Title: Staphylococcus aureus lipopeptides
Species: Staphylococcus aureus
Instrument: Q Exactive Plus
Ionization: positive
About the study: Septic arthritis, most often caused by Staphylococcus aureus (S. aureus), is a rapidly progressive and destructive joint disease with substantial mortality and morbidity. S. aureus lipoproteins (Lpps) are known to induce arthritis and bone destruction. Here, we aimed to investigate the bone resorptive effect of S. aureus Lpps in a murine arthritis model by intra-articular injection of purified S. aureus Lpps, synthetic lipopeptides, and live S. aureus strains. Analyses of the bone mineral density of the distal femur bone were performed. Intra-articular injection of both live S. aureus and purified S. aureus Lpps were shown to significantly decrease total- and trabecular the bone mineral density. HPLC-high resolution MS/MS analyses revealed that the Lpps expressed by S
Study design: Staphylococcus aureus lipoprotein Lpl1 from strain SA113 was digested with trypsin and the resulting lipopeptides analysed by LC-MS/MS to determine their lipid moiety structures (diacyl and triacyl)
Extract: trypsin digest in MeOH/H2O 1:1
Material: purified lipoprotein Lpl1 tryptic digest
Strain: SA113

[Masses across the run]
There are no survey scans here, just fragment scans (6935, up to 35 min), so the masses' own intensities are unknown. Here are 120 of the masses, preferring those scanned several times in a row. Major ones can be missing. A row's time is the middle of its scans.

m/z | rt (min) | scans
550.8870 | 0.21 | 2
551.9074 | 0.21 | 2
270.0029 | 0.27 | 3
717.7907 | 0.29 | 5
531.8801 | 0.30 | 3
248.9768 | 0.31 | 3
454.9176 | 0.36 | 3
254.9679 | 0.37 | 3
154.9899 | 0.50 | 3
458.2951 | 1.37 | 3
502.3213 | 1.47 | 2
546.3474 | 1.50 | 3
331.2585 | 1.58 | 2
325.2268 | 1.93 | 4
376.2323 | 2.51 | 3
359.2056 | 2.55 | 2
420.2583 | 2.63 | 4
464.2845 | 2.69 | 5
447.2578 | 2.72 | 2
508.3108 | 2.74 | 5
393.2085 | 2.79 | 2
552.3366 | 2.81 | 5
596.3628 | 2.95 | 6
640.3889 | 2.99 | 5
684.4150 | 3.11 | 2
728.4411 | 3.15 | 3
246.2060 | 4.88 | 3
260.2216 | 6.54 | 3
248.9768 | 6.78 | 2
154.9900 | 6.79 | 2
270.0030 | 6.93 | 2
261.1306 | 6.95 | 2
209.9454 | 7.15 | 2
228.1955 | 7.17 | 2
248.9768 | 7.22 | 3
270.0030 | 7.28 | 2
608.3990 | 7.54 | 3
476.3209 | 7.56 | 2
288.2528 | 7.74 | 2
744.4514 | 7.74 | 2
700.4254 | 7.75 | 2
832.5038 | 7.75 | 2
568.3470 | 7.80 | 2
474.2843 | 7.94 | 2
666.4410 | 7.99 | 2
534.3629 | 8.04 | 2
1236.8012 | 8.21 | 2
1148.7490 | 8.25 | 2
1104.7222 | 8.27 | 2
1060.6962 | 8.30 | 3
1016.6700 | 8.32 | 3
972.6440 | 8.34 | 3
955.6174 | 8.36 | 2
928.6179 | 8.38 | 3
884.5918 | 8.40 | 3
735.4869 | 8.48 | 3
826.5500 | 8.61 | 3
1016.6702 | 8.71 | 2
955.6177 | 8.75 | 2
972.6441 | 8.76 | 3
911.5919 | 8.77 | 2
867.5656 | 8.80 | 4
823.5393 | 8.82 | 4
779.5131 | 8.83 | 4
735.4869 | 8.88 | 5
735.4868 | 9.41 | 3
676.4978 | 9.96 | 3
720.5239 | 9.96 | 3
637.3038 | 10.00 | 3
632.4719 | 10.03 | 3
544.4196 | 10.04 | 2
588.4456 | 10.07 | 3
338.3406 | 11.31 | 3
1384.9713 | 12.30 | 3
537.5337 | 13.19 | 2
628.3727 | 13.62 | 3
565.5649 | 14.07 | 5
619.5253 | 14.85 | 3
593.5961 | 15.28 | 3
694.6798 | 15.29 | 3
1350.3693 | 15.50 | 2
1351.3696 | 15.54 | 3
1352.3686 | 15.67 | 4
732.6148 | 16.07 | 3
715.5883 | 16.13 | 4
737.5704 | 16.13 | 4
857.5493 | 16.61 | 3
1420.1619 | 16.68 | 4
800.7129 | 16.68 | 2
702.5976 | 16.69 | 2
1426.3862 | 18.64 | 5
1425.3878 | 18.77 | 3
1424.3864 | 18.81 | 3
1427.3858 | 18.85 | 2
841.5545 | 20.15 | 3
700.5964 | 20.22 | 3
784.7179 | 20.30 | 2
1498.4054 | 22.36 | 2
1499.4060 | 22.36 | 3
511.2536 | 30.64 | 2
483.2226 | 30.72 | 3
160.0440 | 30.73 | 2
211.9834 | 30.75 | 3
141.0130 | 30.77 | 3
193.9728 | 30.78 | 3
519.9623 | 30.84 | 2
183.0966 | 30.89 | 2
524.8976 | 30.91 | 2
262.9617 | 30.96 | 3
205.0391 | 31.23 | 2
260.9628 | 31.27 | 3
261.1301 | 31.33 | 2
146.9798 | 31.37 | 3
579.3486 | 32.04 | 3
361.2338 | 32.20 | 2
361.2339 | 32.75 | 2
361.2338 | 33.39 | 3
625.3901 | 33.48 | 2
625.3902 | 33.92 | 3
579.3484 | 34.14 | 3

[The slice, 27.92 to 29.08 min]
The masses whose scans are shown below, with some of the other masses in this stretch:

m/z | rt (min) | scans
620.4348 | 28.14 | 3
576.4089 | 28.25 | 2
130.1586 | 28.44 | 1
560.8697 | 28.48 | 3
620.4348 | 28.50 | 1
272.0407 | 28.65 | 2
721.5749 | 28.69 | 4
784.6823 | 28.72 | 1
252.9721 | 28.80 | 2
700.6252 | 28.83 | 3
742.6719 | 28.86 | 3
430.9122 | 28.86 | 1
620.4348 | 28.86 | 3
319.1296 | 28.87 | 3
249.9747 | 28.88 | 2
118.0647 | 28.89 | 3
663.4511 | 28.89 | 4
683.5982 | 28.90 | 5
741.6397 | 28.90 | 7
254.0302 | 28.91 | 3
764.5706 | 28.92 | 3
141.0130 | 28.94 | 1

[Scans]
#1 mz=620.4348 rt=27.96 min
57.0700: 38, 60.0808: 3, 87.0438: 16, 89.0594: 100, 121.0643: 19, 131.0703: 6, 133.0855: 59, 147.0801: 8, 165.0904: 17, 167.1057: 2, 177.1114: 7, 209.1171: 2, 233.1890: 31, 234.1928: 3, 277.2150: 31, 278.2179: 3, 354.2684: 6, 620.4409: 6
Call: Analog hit: Nonoxynol-9 | CCCCCCCCCc1ccc(OCCOCCOCCOCCOCCOCCOCCOCCOCCO)cc1 | [M+NH4]+ | delta -14.0157 | -CH2. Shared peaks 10, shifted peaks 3. Formula C32H58O10, [M+NH4]+. Reads as one CH2 fewer (demethylated form or lower homolog). Treat the relationship as a lead only.

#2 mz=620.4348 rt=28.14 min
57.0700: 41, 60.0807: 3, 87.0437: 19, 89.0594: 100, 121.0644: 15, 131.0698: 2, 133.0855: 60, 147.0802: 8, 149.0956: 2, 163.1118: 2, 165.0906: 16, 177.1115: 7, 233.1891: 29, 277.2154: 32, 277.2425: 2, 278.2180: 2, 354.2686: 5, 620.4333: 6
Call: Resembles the [M+NH4]+ spectrum of Nonoxynol-9 (CCCCCCCCCc1ccc(OCCOCCOCCOCCOCCOCCOCCOCCOCCO)cc1, m/z 634.4525); the precursor differs by -CH2. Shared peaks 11, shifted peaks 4. Ion C32H62NO10+, neutral C32H58O10. Likely change: one CH2 fewer (demethylated form or lower homolog). The formula is firmer than the structure.

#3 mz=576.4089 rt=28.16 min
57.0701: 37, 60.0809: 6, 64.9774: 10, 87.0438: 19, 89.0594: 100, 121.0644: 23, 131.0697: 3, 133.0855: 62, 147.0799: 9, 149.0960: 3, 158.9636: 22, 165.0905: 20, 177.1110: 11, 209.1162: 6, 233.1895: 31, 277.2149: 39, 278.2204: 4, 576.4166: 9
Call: Composition C30H58NO9+; not identified further. Class: Benzene and substituted derivatives.

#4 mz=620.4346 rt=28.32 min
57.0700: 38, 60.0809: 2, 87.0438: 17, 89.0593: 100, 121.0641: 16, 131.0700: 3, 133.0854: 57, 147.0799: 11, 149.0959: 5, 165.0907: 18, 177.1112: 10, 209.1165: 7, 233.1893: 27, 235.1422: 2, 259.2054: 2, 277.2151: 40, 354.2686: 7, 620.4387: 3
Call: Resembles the [M+NH4]+ spectrum of Nonoxynol-9 (CCCCCCCCCc1ccc(OCCOCCOCCOCCOCCOCCOCCOCCOCCO)cc1, m/z 634.4525); the precursor differs by -CH2. 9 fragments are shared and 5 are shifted. Ion C32H62NO10+, neutral C32H58O10. Suggests one CH2 fewer (demethylated form or lower homolog). Treat the relationship as a lead only.

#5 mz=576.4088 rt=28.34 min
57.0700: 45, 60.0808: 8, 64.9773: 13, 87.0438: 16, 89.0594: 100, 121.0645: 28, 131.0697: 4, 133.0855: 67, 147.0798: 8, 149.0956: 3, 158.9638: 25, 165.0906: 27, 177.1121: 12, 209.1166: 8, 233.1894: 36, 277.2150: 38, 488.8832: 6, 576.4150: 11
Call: Composition C30H58NO9+; not identified further.

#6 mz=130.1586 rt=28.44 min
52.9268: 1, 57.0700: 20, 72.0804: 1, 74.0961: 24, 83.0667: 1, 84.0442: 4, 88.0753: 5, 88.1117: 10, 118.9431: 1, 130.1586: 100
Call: Composition C8H20N+; not identified further. Class: Organonitrogen compounds.

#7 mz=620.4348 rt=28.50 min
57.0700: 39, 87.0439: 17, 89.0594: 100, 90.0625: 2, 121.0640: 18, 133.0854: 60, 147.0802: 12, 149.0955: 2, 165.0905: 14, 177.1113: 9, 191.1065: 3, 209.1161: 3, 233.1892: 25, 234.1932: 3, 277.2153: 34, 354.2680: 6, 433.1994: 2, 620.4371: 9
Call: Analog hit: Nonoxynol-9 | CCCCCCCCCc1ccc(OCCOCCOCCOCCOCCOCCOCCOCCOCCO)cc1 | [M+NH4]+ | delta -14.0157 | -CH2. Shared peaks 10, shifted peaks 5. Ion C32H62NO10+, neutral C32H58O10. Suggests one CH2 fewer (demethylated form or lower homolog). The link is tentative.

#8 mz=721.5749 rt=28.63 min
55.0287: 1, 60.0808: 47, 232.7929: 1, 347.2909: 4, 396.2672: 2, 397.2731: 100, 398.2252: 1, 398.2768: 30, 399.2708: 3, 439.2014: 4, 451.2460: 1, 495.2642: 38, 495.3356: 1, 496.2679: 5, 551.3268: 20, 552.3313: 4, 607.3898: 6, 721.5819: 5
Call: Tentative composition C42H82NaO5S+. Another ion of the same compound would help confirm this. Some main peaks are unassigned, so the spectrum may be mixed.

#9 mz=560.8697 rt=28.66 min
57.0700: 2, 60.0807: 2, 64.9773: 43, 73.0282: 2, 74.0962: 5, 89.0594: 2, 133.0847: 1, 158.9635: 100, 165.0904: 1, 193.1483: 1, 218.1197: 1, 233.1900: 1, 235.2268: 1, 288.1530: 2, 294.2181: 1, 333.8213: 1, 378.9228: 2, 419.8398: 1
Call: Reads as inorganic or metal-containing ion.

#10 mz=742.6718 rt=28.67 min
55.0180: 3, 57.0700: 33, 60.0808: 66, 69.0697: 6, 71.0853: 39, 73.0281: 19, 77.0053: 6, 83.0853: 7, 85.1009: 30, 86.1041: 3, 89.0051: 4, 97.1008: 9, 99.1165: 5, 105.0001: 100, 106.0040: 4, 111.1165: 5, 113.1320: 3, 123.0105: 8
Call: Fragments with one fitting formula: 85.1009 C6H13+, 73.0281 C3H5O2+, 71.0853 C5H11+, 60.0808 C3H10N+, 57.0700 C4H9+. Tentative formulas, best first: C45H92NO4S+, score 0.26.

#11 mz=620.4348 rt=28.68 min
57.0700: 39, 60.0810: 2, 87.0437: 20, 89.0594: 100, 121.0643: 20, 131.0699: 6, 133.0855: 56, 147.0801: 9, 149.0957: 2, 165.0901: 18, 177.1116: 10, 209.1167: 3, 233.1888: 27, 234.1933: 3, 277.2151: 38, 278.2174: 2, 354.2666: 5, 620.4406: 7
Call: Level 3: related to the [M+NH4]+ ion of Nonoxynol-9, CCCCCCCCCc1ccc(OCCOCCOCCOCCOCCOCCOCCOCCOCCO)cc1, with -CH2 (-14.0157 Da). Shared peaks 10, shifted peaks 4. Likely C32H58O10, observed as [M+NH4]+. Suggests one CH2 fewer (demethylated form or lower homolog). The scaffold is a hypothesis.

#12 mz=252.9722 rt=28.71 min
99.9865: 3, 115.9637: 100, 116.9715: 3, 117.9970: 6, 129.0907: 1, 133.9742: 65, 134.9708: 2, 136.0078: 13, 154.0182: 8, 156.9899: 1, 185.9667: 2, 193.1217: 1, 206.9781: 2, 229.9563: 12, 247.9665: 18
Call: Reads as inorganic or metal-containing ion.

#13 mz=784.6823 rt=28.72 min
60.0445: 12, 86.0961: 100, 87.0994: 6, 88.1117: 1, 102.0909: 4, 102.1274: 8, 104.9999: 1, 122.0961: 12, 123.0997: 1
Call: Fragments with one fitting formula: 122.0961 C8H12N+, 102.1274 C6H16N+, 86.0961 C5H12N+, 60.0445 C2H6NO+. Possible markers: 86.0961 (leucine or isoleucine immonium).

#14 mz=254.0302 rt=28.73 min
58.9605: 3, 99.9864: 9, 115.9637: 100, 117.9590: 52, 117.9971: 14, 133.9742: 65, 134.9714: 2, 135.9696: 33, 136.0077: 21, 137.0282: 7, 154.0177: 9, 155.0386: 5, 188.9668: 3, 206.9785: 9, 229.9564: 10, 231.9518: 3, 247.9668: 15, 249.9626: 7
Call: Reads as inorganic or metal-containing ion.

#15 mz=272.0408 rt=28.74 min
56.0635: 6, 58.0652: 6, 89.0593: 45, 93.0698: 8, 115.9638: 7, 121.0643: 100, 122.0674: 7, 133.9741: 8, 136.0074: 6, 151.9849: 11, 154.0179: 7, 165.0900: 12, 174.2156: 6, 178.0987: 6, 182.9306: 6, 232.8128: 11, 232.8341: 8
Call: Fragments with one fitting formula: 121.0643 C8H9O+, 89.0593 C4H9O2+, 58.0652 C3H8N+. Possible markers: 89.0593 (polyethylene glycol unit).

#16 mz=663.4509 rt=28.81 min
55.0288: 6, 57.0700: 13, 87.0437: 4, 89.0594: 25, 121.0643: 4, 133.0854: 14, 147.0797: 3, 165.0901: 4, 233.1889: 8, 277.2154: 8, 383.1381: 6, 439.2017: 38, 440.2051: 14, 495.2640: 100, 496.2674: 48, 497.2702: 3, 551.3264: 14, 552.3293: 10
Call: [M+H]+ of C42H63O4P, probably Tris(2,4-di-tert-butylphenyl)phosphate, CC(C)(C)c1ccc(OP(=O)(Oc2ccc(C(C)(C)C)cc2C(C)(C)C)Oc2ccc(C(C)(C)C)cc2C(C)(C)C)c(C(C)(C)C)c1. Class: Organic phosphoric acids and derivatives.
Candidates for C42H63O4P [M+H]+, with the chance of each: Tris(2,4-di-tert-butylphenyl)phosphate, CC(C)(C)c1ccc(OP(=O)(Oc2ccc(C(C)(C)C)cc2C(C)(C)C)Oc2ccc(C(C)(C)C)cc2C(C)(C)C)c(C(C)(C)C)c1 (0.79); something else (0.21)

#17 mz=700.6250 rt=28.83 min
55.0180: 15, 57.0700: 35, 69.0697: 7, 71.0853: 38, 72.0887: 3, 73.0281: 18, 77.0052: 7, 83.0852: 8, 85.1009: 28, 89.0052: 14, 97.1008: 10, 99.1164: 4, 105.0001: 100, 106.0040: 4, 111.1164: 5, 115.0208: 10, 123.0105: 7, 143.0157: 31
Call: Tentative composition C42H86NO4S+.
Candidates for C42H82O4S [M+NH4]+, with the chance of each: octadecyl 3-(3-octadecoxy-3-oxopropyl)sulfanylpropanoate, CCCCCCCCCCCCCCCCCCOC(=O)CCSCCC(=O)OCCCCCCCCCCCCCCCCCC (0.22); CC(C)CCCCCCCCCCCCCCCOC(=O)CCSCCC(=O)OCCCCCCCCCCCCCCCC(C)C (0.07); CCCCCCCCC(CCCCCCCC)COC(=O)CCSCCC(=O)OCC(CCCCCCCC)CCCCCCCC (0.05); CCCCCCCCCCC(CCCCCCCC)COC(=O)CCSCCC(=O)OCC(CCCCCC)CCCCCCCC (0.03); something else (0.63)

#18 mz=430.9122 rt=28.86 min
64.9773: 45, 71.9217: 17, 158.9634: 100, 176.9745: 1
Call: Reads as salt cluster ion.

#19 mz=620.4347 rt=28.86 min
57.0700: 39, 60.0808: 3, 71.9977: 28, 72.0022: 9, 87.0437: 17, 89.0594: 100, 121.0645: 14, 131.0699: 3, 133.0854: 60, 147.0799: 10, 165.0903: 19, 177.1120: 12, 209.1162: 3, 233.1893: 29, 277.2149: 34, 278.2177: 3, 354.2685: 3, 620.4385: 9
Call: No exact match. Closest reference: Nonoxynol-9, CCCCCCCCCc1ccc(OCCOCCOCCOCCOCCOCCOCCOCCOCCO)cc1 ([M+NH4]+ 634.4525), shifted by -14.0157 (-CH2). (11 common, 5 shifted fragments) So [M+NH4]+ of C32H58O10. Suggests one CH2 fewer (demethylated form or lower homolog). The link is tentative.

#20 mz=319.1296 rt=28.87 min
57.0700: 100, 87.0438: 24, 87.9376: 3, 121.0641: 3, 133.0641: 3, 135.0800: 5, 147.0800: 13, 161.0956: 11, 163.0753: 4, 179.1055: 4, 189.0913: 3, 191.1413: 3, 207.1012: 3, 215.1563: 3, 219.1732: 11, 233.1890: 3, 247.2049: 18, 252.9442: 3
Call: Fragments with one fitting formula: 87.0438 C4H7O2+, 57.0700 C4H9+. Tentative formulas, best first: C14H24O6P+, score 0.66; C19H20NaO3+, score 0.16; C15H24ClO5+, score 0.10. The first would be C14H23O6P as [M+H]+.

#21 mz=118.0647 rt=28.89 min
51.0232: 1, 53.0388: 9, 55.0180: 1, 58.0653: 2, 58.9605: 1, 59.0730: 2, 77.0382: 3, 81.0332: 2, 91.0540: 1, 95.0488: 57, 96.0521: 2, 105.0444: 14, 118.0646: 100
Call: Tentative composition C8H8N+.

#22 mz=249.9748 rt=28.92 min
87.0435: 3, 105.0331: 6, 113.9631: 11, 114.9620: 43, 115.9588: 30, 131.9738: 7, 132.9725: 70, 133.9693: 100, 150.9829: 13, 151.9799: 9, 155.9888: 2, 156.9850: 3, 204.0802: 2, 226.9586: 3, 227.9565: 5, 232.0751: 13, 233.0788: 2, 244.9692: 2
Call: Reads as inorganic or metal-containing ion.

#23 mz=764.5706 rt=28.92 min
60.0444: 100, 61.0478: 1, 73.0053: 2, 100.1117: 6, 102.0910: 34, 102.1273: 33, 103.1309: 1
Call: Fragments with one fitting formula: 102.1273 C6H16N+, 102.0910 C5H12NO+, 100.1117 C6H14N+, 60.0444 C2H6NO+.

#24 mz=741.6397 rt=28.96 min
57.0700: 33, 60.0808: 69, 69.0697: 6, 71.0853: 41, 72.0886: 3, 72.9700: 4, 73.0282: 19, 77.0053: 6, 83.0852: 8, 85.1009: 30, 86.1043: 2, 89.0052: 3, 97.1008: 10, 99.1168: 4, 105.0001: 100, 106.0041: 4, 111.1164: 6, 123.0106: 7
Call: Fragments with one fitting formula: 85.1009 C6H13+, 73.0282 C3H5O2+, 71.0853 C5H11+, 60.0808 C3H10N+, 57.0700 C4H9+.

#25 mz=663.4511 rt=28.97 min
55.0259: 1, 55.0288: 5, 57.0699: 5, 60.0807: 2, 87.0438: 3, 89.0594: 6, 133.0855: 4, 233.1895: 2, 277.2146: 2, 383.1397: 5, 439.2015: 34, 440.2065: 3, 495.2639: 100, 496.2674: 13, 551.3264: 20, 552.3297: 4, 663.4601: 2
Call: [M+H]+ of C42H63O4P, probably Tris(2,4-di-tert-butylphenyl)phosphate, CC(C)(C)c1ccc(OP(=O)(Oc2ccc(C(C)(C)C)cc2C(C)(C)C)Oc2ccc(C(C)(C)C)cc2C(C)(C)C)c(C(C)(C)C)c1. Class: Organic phosphoric acids and derivatives.
Candidates for C42H63O4P [M+H]+, with the chance of each: Tris(2,4-di-tert-butylphenyl)phosphate, CC(C)(C)c1ccc(OP(=O)(Oc2ccc(C(C)(C)C)cc2C(C)(C)C)Oc2ccc(C(C)(C)C)cc2C(C)(C)C)c(C(C)(C)C)c1 (0.81); something else (0.19)

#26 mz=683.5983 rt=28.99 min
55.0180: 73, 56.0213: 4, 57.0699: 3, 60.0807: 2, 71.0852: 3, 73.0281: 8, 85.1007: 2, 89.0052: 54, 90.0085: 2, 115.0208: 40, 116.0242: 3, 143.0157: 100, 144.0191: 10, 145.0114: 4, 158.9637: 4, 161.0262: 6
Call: Fragments with one fitting formula: 73.0281 C3H5O2+, 55.0180 C3H3O+. Tentative formulas, best first: C42H83O4S+, score 0.12.

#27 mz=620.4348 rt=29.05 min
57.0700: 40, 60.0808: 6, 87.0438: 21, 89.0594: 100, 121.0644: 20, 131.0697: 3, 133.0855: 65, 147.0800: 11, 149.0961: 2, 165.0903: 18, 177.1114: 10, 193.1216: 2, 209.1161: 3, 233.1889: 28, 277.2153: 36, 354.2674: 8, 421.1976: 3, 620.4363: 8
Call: Composition C32H62NO10+; not identified further.

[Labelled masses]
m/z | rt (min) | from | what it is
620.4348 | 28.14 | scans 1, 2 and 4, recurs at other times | probably C32H58O10 [M+NH4]+ (perhaps background, or a peak's tail)
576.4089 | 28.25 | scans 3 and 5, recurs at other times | C30H58NO9+ (perhaps background, or a peak's tail)
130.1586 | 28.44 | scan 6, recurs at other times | C8H20N+ (perhaps background, or a peak's tail)
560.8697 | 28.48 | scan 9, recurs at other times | probably an inorganic or metal-containing ion (perhaps background, or a peak's tail)
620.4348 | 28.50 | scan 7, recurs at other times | probably C32H58O10 [M+NH4]+ (perhaps background, or a peak's tail)
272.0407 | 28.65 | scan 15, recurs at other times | unknown (perhaps background, or a peak's tail)
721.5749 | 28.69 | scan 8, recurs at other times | tentatively C42H82NaO5S+ (the spectrum may be mixed) (perhaps background, or a peak's tail)
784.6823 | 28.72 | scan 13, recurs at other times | unknown (perhaps background, or a peak's tail)
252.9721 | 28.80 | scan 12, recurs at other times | probably an inorganic or metal-containing ion (perhaps background, or a peak's tail)
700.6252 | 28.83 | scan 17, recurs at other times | tentatively C42H86NO4S+ (perhaps background, or a peak's tail)
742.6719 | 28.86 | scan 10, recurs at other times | unknown (perhaps background, or a peak's tail)
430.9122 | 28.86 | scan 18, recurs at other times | probably a salt cluster ion (perhaps background, or a peak's tail)
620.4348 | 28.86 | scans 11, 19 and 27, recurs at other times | probably C32H58O10 [M+NH4]+ (perhaps background, or a peak's tail)
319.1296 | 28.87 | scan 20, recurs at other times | unknown (perhaps background, or a peak's tail)
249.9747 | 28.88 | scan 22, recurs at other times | probably an inorganic or metal-containing ion (perhaps background, or a peak's tail)
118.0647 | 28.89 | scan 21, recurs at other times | tentatively C8H8N+ (perhaps background, or a peak's tail)
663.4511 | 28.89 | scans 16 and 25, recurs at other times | likely Tris(2,4-di-tert-butylphenyl)phosphate, C42H63O4P [M+H]+, usually a lab contaminant (perhaps background, or a peak's tail)
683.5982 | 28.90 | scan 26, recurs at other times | unknown (perhaps background, or a peak's tail)
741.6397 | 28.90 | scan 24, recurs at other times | unknown (perhaps background, or a peak's tail)
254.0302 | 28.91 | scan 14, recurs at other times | probably an inorganic or metal-containing ion (perhaps background, or a peak's tail)
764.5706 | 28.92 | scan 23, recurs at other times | unknown (perhaps background, or a peak's tail)
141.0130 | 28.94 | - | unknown